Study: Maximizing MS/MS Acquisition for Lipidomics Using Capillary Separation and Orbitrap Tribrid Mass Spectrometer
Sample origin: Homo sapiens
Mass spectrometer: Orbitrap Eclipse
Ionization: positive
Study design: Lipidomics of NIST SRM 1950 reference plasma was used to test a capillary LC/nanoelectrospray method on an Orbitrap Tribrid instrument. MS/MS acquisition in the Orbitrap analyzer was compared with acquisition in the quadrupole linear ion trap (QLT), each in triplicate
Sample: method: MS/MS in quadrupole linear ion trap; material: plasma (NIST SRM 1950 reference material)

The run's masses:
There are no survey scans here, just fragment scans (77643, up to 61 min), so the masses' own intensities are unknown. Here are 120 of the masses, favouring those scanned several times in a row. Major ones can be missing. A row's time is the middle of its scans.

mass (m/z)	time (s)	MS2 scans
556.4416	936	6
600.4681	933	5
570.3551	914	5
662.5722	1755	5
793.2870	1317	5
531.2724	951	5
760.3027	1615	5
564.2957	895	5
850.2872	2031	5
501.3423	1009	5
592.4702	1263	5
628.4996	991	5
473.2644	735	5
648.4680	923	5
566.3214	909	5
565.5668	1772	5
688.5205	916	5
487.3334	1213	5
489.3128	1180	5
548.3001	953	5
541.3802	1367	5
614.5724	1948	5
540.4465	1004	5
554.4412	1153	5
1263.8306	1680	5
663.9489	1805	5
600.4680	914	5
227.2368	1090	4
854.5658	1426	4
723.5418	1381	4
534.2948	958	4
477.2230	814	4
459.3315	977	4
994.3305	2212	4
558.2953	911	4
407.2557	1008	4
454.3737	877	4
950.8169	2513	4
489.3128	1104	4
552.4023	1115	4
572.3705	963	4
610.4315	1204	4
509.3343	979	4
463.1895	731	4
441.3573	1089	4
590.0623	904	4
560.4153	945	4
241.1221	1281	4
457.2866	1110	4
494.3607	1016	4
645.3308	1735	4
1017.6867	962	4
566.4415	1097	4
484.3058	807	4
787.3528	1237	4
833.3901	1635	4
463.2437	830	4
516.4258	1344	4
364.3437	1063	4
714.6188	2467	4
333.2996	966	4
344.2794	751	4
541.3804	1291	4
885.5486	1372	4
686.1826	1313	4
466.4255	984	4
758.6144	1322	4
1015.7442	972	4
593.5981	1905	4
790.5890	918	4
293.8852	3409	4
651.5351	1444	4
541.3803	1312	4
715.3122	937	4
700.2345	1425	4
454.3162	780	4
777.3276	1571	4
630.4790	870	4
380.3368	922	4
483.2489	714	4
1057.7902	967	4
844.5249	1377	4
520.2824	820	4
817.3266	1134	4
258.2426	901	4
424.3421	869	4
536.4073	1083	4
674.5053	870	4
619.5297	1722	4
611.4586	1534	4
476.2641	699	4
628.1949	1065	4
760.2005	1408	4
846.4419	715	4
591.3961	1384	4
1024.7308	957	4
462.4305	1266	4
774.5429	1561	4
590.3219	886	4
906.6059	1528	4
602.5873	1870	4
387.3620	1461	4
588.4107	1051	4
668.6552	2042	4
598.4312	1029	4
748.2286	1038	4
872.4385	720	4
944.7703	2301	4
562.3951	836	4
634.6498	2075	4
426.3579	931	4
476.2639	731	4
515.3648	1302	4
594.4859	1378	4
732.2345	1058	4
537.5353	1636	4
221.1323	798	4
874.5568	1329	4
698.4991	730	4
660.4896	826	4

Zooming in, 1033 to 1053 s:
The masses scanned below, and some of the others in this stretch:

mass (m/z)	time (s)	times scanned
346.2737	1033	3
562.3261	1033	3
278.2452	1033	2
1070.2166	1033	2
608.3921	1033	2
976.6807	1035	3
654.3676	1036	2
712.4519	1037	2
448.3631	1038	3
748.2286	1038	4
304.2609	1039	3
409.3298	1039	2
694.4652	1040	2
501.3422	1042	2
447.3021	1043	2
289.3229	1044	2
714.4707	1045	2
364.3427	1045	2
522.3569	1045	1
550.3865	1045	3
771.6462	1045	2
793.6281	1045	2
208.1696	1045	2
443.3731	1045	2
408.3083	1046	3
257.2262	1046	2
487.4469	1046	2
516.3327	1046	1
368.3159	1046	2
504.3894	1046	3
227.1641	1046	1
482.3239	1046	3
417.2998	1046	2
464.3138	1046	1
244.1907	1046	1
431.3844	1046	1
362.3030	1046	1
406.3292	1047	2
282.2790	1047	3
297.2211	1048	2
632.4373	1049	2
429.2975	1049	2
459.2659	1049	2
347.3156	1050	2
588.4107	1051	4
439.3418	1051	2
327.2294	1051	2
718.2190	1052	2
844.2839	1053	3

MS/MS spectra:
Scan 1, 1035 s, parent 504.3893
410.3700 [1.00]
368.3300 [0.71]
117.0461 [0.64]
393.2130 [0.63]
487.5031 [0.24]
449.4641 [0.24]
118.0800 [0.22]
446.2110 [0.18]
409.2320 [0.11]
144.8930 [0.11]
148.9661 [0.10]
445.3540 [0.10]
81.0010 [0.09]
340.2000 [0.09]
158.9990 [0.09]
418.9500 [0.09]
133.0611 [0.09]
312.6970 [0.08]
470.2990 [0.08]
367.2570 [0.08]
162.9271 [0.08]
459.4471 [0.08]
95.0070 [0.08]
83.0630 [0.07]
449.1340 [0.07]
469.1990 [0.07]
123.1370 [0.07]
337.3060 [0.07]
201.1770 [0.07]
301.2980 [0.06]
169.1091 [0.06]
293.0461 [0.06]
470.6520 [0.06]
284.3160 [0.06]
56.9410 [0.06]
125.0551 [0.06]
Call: Ion formula C27H54NO7+; adduct and structure open. A better scan would help confirm this. Some main peaks are unassigned, so the spectrum may be mixed.

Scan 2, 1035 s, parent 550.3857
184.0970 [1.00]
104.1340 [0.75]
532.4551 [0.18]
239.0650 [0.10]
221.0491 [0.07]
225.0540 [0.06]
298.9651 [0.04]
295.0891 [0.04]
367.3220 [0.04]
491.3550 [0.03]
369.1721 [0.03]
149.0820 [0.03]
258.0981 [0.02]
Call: Tentative composition C28H57NO7P+. A better scan would help confirm this.
Fragment ions:
  184.0970: C9H14NO3+

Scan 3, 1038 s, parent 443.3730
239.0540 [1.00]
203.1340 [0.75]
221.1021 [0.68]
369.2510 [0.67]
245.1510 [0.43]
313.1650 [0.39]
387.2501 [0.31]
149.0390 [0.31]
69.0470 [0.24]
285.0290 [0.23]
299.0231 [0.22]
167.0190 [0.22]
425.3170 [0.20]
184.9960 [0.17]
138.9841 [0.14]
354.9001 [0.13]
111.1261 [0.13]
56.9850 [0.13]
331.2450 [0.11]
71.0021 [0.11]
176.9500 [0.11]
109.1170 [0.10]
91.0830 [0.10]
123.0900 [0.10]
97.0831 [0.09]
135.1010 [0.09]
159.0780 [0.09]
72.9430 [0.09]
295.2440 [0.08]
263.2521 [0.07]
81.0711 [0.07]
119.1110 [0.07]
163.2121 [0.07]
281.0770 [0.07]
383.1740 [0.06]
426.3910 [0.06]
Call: No confident match or formula.

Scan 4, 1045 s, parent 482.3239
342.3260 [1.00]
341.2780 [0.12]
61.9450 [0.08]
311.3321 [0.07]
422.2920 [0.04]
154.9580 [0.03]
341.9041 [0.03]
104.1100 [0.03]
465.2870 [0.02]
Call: Ion formula C23H49NO7P+; adduct and structure open. A better scan would help confirm this.

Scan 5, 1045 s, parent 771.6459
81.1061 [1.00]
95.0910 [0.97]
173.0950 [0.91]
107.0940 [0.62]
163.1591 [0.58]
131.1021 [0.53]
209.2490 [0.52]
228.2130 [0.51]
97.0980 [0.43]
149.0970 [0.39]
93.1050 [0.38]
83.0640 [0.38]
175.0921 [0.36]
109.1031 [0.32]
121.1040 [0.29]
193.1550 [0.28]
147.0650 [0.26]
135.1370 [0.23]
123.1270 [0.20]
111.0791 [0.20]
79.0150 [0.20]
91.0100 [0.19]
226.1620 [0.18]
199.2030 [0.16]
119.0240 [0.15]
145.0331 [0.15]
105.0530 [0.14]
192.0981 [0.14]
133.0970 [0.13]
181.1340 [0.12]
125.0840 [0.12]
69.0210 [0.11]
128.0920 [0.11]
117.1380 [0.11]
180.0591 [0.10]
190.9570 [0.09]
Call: Not annotated.

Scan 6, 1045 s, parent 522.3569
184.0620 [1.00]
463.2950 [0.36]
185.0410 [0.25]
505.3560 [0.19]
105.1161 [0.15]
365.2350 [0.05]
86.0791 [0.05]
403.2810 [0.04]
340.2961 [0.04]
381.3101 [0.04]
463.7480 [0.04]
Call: Tentative composition C26H53NO7P+. A better scan would help confirm this.

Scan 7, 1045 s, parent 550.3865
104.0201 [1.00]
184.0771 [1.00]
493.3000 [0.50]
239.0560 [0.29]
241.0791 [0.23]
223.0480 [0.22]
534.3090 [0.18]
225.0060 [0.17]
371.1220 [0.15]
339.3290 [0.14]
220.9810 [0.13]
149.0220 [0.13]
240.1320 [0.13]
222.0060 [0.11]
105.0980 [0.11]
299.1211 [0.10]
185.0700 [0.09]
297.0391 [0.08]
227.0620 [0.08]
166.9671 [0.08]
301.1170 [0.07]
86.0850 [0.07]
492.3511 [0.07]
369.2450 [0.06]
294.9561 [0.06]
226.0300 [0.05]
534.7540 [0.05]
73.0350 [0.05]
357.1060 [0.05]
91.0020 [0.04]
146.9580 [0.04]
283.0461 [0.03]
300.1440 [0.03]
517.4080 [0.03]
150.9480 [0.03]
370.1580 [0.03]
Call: Tentative composition C28H57NO7P+.

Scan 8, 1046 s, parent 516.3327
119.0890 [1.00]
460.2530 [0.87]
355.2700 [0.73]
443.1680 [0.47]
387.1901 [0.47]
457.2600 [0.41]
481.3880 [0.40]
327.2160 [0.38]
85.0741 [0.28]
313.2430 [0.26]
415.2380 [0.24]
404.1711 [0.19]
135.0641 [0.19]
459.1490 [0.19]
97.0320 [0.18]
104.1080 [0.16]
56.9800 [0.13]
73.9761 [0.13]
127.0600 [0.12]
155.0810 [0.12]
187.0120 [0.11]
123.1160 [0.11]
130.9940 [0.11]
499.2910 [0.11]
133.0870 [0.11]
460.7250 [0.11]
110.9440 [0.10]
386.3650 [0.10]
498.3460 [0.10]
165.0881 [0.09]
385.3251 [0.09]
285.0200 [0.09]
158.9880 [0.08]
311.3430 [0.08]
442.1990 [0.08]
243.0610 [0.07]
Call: Unassigned.

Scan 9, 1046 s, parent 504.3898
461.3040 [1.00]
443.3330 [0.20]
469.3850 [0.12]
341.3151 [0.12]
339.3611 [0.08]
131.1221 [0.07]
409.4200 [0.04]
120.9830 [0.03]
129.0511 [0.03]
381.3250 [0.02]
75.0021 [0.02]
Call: Ion formula C27H54NO7+; adduct and structure open. A better scan would help confirm this. Some main peaks are unassigned, so the spectrum may be mixed.

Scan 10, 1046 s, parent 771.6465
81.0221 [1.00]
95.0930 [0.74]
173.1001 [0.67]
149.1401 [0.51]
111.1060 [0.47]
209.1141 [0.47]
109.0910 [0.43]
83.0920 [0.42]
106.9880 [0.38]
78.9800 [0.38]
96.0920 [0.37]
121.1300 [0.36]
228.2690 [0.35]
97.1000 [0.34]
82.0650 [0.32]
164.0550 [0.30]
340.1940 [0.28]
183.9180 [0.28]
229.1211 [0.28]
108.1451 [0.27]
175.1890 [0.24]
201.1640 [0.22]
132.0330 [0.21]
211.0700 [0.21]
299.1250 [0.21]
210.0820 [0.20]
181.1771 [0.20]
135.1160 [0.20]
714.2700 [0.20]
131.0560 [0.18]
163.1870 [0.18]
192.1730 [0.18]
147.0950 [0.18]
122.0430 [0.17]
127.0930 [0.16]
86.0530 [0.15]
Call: Unknown.

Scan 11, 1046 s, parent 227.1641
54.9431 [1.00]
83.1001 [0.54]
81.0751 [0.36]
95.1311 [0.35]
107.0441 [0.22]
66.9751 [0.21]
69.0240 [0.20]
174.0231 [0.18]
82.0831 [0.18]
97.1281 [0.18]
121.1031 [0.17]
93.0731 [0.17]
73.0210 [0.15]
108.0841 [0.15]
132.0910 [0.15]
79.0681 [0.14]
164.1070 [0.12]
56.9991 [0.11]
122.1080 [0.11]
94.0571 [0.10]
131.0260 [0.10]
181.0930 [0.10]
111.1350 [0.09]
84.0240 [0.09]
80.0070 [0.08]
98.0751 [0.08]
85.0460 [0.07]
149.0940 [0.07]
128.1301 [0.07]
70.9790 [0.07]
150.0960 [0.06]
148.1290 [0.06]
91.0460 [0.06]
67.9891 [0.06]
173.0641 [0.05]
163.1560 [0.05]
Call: Ion formula C13H23O3+; adduct and structure open. A better scan would help confirm this. Some main peaks are unassigned, so the spectrum may be mixed.

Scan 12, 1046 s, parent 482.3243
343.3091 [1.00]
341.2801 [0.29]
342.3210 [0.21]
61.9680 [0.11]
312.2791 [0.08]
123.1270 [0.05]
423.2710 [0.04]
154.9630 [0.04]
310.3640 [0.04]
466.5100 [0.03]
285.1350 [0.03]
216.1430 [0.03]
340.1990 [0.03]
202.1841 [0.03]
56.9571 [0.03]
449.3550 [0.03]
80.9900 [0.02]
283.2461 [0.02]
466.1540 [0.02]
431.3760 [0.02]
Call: Ion formula C23H49NO7P+; adduct and structure open. A better scan would help confirm this.

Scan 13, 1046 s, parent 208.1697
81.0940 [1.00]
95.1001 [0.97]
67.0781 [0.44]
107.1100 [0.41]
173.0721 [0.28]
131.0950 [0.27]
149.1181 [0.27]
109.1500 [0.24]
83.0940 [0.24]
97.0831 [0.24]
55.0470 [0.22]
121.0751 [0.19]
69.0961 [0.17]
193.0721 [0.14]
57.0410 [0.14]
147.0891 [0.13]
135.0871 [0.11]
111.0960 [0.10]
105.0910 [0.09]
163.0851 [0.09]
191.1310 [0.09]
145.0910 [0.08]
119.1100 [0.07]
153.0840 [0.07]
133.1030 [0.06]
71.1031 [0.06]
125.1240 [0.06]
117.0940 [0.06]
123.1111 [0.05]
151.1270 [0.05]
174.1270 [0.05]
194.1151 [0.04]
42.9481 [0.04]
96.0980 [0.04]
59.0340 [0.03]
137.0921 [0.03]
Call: Tentative composition C13H22NO+. Some main peaks are unassigned, so the spectrum may be mixed.

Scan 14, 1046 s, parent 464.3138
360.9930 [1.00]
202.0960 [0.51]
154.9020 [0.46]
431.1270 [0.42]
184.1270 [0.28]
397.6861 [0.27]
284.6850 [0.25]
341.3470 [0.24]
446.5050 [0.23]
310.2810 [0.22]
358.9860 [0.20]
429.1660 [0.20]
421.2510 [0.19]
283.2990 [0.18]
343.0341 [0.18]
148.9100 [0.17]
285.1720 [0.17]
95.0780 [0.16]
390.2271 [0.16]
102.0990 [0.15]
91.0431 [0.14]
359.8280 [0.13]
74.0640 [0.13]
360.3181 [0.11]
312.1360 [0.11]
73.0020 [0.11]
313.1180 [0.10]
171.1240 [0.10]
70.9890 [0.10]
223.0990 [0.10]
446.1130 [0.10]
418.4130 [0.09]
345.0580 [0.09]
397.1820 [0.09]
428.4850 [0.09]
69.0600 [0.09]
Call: Tentative composition C23H47NO6P+. This ion alone may not settle the call. Some main peaks are unassigned, so the spectrum may be mixed.

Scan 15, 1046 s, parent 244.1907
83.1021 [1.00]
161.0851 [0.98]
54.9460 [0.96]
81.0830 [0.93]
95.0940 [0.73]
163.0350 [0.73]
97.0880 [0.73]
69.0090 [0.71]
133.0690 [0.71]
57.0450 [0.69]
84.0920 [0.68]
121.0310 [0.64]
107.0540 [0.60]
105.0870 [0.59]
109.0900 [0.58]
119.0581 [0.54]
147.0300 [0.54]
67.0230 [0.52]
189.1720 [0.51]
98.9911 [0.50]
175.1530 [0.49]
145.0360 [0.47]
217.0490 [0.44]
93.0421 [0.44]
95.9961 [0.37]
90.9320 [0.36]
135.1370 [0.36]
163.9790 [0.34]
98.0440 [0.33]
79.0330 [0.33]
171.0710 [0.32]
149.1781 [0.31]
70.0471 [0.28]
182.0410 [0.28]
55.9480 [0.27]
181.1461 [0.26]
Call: Tentative composition C13H26NO3+. Some main peaks are unassigned, so the spectrum may be mixed.

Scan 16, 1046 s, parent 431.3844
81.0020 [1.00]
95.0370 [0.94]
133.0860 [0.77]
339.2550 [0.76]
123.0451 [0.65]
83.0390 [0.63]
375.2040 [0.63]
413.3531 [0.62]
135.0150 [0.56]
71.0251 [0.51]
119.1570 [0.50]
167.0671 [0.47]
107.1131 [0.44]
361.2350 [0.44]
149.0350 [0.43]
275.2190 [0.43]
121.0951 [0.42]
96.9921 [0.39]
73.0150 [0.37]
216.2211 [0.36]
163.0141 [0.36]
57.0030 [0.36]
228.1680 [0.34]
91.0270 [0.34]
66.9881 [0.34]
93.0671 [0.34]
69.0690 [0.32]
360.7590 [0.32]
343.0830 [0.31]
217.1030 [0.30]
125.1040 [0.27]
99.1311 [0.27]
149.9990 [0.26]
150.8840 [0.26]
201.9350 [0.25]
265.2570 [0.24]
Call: Unassigned.

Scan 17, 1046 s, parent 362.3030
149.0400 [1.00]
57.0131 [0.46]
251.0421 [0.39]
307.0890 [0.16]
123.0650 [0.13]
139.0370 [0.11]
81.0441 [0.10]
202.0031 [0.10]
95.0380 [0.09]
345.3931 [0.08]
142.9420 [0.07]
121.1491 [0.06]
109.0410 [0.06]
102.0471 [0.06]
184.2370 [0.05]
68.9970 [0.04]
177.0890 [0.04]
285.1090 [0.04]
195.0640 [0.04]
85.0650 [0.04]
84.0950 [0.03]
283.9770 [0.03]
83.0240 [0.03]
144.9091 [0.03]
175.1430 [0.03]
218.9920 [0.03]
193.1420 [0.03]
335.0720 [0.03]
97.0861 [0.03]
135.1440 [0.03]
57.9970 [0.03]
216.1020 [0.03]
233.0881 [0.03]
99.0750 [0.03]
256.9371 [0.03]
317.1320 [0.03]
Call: No annotation.

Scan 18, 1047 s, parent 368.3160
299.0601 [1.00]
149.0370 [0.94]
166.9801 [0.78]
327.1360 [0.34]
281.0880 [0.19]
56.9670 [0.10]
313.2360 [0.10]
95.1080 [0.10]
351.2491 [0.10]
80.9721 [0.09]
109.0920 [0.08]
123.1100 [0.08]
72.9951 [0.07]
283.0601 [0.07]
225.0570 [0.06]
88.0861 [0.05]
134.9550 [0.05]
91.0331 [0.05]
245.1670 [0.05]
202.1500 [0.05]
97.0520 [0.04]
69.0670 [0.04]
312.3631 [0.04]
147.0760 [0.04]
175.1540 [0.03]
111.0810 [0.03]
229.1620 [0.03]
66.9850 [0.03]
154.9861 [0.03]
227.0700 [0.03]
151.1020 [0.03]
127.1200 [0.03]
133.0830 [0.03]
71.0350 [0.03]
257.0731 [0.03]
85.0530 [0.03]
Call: Ion formula C22H42NO3+; adduct and structure open. A better scan would help confirm this. Some main peaks are unassigned, so the spectrum may be mixed.

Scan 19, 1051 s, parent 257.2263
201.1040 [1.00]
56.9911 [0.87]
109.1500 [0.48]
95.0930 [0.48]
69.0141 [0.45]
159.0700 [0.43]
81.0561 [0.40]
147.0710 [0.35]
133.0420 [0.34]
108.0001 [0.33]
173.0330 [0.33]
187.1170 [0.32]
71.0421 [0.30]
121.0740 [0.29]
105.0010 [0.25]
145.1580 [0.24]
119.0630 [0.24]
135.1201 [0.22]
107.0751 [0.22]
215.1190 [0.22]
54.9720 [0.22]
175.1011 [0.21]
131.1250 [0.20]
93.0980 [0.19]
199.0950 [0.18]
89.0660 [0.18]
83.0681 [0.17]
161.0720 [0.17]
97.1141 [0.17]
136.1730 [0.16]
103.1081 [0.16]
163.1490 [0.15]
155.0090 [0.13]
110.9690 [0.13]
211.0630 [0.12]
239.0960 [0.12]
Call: No confident match or formula.

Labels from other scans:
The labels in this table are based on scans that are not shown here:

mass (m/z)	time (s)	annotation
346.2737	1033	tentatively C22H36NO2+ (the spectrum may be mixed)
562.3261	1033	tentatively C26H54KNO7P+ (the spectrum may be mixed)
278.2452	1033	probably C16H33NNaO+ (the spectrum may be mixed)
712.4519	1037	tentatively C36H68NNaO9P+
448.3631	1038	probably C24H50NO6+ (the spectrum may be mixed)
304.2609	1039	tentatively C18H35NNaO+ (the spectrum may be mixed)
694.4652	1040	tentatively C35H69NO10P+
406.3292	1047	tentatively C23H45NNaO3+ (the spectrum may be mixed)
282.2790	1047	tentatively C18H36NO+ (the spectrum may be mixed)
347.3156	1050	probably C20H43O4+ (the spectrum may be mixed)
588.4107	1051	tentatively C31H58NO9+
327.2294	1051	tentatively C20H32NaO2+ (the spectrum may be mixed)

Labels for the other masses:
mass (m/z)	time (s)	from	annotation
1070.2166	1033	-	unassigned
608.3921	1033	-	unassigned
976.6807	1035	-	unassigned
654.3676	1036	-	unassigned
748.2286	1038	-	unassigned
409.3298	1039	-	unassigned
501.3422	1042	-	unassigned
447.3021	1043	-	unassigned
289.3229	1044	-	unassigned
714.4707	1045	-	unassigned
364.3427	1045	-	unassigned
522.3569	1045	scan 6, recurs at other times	tentatively C26H53NO7P+ (perhaps background, or a peak's tail)
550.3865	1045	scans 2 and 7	tentatively C28H57NO7P+
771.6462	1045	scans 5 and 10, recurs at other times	unassigned (perhaps background, or a peak's tail)
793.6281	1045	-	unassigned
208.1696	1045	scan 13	tentatively C13H22NO+ (the spectrum may be mixed)
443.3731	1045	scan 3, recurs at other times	unassigned (perhaps background, or a peak's tail)
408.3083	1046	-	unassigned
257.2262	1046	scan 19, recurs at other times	unassigned (perhaps background, or a peak's tail)
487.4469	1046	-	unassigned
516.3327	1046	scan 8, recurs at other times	unassigned (perhaps background, or a peak's tail)
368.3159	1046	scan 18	probably C22H42NO3+ (the spectrum may be mixed)
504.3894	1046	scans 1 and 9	probably C27H54NO7+ (the spectrum may be mixed)
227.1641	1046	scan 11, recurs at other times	probably C13H23O3+ (the spectrum may be mixed) (perhaps background, or a peak's tail)
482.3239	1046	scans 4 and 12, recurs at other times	probably C23H49NO7P+ (perhaps background, or a peak's tail)
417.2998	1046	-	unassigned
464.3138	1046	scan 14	tentatively C23H47NO6P+ (the spectrum may be mixed)
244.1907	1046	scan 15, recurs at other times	tentatively C13H26NO3+ (the spectrum may be mixed) (perhaps background, or a peak's tail)
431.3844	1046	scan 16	unassigned
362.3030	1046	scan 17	unassigned
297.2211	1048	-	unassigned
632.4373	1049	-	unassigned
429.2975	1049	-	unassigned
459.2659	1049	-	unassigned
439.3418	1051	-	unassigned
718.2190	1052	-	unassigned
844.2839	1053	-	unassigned